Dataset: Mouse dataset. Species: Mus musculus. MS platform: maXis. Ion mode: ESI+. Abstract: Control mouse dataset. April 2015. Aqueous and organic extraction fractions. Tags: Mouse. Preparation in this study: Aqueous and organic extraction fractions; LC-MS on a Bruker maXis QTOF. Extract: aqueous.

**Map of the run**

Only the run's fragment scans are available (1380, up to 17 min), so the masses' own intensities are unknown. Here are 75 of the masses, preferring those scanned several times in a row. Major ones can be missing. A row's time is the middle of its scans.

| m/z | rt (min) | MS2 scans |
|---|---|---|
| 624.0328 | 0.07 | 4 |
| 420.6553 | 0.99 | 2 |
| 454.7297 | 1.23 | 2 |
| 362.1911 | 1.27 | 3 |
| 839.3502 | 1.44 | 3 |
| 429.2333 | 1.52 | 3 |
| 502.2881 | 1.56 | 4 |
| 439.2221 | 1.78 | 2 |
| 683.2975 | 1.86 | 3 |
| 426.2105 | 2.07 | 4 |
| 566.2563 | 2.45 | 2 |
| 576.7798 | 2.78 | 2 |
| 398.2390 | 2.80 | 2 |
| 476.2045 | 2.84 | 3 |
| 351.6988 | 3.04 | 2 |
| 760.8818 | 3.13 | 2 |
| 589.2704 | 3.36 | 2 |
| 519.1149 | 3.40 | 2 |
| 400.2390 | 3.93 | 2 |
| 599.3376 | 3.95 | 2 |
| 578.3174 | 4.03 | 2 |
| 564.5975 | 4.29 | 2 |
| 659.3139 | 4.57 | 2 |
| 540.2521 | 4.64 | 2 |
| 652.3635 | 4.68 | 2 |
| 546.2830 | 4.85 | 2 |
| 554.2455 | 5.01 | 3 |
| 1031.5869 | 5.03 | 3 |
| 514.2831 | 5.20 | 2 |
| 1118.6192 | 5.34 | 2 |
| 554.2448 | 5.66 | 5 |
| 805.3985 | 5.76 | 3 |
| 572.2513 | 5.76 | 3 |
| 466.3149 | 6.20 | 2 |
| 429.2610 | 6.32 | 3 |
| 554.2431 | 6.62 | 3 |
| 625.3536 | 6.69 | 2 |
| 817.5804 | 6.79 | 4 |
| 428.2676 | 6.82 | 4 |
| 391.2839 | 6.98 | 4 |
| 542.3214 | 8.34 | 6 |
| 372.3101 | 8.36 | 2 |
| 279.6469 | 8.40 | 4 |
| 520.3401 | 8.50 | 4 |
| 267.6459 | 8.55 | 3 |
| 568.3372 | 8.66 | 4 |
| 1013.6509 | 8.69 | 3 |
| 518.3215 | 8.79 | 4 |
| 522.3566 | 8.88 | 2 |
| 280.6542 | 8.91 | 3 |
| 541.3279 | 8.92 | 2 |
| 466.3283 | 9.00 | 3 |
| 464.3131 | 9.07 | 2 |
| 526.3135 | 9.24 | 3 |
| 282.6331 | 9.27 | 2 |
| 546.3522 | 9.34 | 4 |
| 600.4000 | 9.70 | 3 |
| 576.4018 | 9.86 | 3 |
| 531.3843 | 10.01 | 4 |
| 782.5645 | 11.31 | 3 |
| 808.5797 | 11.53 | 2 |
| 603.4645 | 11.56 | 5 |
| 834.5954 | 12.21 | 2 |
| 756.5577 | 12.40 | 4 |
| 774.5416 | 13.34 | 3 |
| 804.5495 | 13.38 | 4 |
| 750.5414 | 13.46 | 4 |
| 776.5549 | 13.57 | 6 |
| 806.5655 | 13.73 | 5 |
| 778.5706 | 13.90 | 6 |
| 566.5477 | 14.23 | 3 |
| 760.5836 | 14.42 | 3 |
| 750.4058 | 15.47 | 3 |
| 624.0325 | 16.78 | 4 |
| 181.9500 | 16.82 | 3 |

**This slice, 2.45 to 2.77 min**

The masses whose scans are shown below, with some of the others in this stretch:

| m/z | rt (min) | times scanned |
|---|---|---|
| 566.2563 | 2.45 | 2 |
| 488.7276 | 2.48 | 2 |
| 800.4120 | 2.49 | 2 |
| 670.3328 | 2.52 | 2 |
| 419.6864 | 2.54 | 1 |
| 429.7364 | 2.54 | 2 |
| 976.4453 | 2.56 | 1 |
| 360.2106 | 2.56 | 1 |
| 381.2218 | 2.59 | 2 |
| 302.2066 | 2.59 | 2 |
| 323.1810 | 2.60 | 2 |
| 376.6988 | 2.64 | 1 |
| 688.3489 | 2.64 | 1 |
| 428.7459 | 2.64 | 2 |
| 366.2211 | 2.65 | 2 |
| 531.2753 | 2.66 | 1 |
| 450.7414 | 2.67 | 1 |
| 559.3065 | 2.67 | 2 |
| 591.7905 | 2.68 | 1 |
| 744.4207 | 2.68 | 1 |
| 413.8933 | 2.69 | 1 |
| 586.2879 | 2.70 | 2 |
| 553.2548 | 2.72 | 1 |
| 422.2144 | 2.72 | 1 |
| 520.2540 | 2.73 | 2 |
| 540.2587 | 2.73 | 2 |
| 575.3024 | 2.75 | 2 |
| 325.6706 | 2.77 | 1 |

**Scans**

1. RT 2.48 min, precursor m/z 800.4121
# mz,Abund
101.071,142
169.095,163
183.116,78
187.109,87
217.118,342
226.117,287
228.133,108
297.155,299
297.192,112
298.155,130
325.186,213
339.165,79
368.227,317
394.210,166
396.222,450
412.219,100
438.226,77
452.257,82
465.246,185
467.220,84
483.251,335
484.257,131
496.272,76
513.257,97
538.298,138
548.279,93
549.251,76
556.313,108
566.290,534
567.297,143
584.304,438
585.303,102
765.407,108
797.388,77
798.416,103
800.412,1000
Ion formula probably C34H58N9O13+.
Annotated peaks:
101.071 C4H9N2O+
183.116 C14H15+
187.109 C8H15N2O3+
800.412 C34H58N9O13+ (precursor)

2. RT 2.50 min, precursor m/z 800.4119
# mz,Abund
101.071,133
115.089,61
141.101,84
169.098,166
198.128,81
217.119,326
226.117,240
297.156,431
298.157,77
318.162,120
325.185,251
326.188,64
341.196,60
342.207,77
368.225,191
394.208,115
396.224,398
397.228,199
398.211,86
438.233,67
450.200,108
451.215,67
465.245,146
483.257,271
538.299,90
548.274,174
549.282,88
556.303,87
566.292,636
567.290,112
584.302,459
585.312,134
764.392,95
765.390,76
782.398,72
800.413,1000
Ion formula probably C34H58N9O13+.
Annotated peaks:
101.071 C4H9N2O+
141.101 C7H13N2O+
169.098 C8H13N2O2+
198.128 C14H16N+
764.392 C34H54N9O11+
782.398 C34H56N9O12+
800.413 C34H58N9O13+ (precursor)

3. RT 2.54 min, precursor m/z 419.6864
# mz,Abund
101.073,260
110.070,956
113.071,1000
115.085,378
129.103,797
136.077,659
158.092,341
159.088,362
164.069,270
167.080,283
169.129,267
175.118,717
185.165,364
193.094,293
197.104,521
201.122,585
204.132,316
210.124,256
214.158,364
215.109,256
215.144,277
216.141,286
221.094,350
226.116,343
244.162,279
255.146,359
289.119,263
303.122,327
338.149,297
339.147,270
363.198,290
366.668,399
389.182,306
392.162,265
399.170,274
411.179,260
Low-mass fragments fit 115.085 C5H11N2O+, 113.071 C5H9N2O+.

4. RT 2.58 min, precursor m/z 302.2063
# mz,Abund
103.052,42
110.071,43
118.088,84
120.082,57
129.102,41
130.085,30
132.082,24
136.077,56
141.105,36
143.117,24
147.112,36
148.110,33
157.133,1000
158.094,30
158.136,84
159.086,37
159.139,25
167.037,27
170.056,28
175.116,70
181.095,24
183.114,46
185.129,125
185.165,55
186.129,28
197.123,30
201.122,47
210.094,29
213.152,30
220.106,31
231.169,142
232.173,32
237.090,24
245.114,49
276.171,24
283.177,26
Likely formula C14H27N3O4 ([M+H]+, ion C14H28N3O4+).
Structure candidates for C14H27N3O4 [M+H]+, most likely first:
Ala-Ile-Val, CCC(C)C(NC(=O)C(C)N)C(=O)NC(C(=O)O)C(C)C: 0.10
Ala-Leu-Val, CC(C)CC(NC(=O)C(C)N)C(=O)NC(C(=O)O)C(C)C: 0.09
other: 0.81
Annotated peaks:
103.052 C3H7N2O2+
110.071 C5H8N3+
136.077 C8H10NO+
157.133 C8H17N2O+
183.114 C9H15N2O2+
185.129 C9H17N2O2+
185.165 C10H21N2O+
201.122 C9H17N2O3+
231.169 C11H23N2O3+

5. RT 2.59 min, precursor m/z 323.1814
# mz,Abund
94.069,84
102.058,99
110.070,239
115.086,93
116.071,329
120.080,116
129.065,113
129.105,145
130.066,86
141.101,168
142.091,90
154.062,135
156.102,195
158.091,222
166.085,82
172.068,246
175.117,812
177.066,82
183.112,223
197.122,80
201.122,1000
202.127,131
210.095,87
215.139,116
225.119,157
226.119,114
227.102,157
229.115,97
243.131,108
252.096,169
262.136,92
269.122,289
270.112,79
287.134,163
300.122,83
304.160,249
Low-mass fragments fit 116.071 C5H10NO2+, 115.086 C5H11N2O+.

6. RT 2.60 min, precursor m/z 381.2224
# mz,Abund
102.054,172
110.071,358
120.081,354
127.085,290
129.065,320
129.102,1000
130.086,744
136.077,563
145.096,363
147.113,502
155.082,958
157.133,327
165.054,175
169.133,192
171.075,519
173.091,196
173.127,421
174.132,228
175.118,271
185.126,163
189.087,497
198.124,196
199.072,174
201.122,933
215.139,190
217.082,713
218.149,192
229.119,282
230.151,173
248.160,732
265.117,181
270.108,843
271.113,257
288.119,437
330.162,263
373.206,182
Low-mass fragments fit 145.096 C6H13N2O2+, 102.054 C4H8NO2+.

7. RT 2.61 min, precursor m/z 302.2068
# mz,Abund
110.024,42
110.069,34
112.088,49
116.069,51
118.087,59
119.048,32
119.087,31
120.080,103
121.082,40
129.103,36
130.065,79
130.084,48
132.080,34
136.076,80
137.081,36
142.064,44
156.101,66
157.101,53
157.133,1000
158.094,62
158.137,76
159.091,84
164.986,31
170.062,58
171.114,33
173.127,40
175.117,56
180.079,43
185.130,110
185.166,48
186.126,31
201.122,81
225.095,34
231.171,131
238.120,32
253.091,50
Likely formula C14H27N3O4 ([M+H]+, ion C14H28N3O4+).
Structure candidates for C14H27N3O4 [M+H]+, most likely first:
Ala-Ile-Val, CCC(C)C(NC(=O)C(C)N)C(=O)NC(C(=O)O)C(C)C: 0.15
Ala-Leu-Val, CC(C)CC(NC(=O)C(C)N)C(=O)NC(C(=O)O)C(C)C: 0.14
Leu-Ala-Val, CC(C)CC(N)C(=O)NC(C)C(=O)NC(C(=O)O)C(C)C: 0.08
other: 0.63
Annotated peaks:
110.024 C5H4NO2+
112.088 C5H10N3+
116.069 C5H10NO2+
118.087 C5H12NO2+
130.065 C9H8N+
136.076 C8H10NO+
142.064 C10H8N+
156.101 C8H14NO2+
157.101 C12H13+
157.133 C8H17N2O+
159.091 C10H11N2+
185.130 C9H17N2O2+
185.166 C10H21N2O+
201.122 C9H17N2O3+
231.171 C11H23N2O3+

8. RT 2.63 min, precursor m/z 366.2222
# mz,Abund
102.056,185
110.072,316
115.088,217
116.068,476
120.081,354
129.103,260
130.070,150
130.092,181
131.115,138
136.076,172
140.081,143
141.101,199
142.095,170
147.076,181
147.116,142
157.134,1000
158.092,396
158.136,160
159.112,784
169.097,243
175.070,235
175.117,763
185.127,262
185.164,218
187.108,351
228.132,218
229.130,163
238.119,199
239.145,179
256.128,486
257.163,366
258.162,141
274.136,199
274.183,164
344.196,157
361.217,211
Low-mass fragments fit 115.088 C5H11N2O+, 102.056 C4H8NO2+.

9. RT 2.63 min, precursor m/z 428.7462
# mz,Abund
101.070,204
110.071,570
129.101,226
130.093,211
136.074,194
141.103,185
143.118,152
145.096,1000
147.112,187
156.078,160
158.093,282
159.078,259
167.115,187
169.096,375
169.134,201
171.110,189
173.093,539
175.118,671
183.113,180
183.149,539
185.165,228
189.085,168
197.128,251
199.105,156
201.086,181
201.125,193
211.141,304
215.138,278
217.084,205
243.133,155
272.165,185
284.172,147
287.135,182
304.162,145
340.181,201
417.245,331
Low-mass fragments fit 101.070 C4H9N2O+.

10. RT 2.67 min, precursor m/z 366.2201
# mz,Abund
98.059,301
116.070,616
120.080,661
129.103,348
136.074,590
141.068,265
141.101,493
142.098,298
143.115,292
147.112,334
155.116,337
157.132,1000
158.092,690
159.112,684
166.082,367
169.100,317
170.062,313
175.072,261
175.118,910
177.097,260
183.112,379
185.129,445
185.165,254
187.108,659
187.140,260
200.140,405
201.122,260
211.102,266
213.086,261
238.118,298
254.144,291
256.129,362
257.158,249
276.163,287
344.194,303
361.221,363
Low-mass fragments fit 116.070 C5H10NO2+.

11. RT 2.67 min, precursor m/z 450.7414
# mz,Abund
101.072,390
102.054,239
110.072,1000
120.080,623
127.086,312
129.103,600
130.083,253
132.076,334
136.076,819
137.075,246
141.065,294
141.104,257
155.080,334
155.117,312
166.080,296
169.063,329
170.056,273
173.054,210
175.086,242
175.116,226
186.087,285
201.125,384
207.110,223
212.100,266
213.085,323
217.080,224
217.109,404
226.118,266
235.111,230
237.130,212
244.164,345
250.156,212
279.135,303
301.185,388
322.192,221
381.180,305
Low-mass fragments fit 102.054 C4H8NO2+, 101.072 C4H9N2O+.

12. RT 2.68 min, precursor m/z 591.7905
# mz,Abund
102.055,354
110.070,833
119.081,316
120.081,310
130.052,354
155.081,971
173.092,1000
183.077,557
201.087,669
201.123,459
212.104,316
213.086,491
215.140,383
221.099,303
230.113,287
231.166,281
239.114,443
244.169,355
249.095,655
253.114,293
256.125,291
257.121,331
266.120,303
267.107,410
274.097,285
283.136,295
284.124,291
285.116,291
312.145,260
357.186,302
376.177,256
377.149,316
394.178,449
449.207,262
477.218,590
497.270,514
Low-mass fragments fit 102.055 C4H8NO2+.

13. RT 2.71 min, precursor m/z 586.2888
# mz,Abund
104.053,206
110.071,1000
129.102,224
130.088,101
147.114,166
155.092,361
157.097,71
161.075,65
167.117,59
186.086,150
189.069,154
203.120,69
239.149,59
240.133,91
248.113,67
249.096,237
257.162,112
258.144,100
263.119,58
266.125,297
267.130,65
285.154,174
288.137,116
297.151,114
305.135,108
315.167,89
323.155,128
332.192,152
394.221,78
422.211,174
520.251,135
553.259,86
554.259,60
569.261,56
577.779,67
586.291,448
Ion formula probably C26H41N7NaO7+. This ion alone may not settle the call.
Annotated peaks:
110.071 C5H8N3+
155.092 C6H11N4O+
167.117 C9H15N2O+
203.120 C12H15N2O+
263.119 C17H15N2O+
586.291 C26H41N7NaO7+ (precursor)

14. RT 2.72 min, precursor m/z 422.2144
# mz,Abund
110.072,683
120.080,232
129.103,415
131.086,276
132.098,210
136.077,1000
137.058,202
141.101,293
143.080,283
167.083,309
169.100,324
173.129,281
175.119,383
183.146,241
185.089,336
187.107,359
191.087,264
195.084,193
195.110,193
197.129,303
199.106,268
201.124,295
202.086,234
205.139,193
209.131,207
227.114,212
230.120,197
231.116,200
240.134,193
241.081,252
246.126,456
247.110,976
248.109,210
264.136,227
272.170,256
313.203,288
Low-mass fragments fit 131.086 C10H11+.

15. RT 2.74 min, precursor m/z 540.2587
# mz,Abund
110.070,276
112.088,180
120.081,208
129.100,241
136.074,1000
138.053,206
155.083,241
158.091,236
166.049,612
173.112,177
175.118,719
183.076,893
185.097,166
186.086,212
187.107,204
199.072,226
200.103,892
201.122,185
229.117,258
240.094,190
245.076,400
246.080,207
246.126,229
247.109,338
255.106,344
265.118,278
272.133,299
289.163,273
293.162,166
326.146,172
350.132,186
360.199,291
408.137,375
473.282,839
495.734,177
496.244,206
Neutral losses: C6H12O6 to 360.199.

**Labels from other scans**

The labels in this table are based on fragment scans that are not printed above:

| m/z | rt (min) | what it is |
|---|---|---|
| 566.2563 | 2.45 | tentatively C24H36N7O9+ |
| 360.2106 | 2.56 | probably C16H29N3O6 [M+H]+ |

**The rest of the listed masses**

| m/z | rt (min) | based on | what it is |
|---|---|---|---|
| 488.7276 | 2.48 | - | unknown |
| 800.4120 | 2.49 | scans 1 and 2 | tentatively C34H58N9O13+ |
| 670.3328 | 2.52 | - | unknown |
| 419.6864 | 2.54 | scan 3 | unknown |
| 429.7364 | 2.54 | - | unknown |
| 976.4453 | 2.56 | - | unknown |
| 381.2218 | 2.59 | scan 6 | unknown |
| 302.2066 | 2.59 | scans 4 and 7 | probably C14H27N3O4 [M+H]+ |
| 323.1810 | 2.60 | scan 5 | unknown |
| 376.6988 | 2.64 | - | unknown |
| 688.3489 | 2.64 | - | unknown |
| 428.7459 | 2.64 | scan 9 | unknown |
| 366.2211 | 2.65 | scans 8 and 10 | unknown |
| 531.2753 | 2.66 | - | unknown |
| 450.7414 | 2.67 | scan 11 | unknown |
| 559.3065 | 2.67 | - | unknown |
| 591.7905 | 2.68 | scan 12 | unknown |
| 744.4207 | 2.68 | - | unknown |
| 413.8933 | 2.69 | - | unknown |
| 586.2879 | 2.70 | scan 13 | tentatively C26H41N7NaO7+ |
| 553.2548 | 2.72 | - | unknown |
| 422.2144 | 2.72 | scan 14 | unknown |
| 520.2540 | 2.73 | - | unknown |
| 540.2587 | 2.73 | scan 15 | unknown |
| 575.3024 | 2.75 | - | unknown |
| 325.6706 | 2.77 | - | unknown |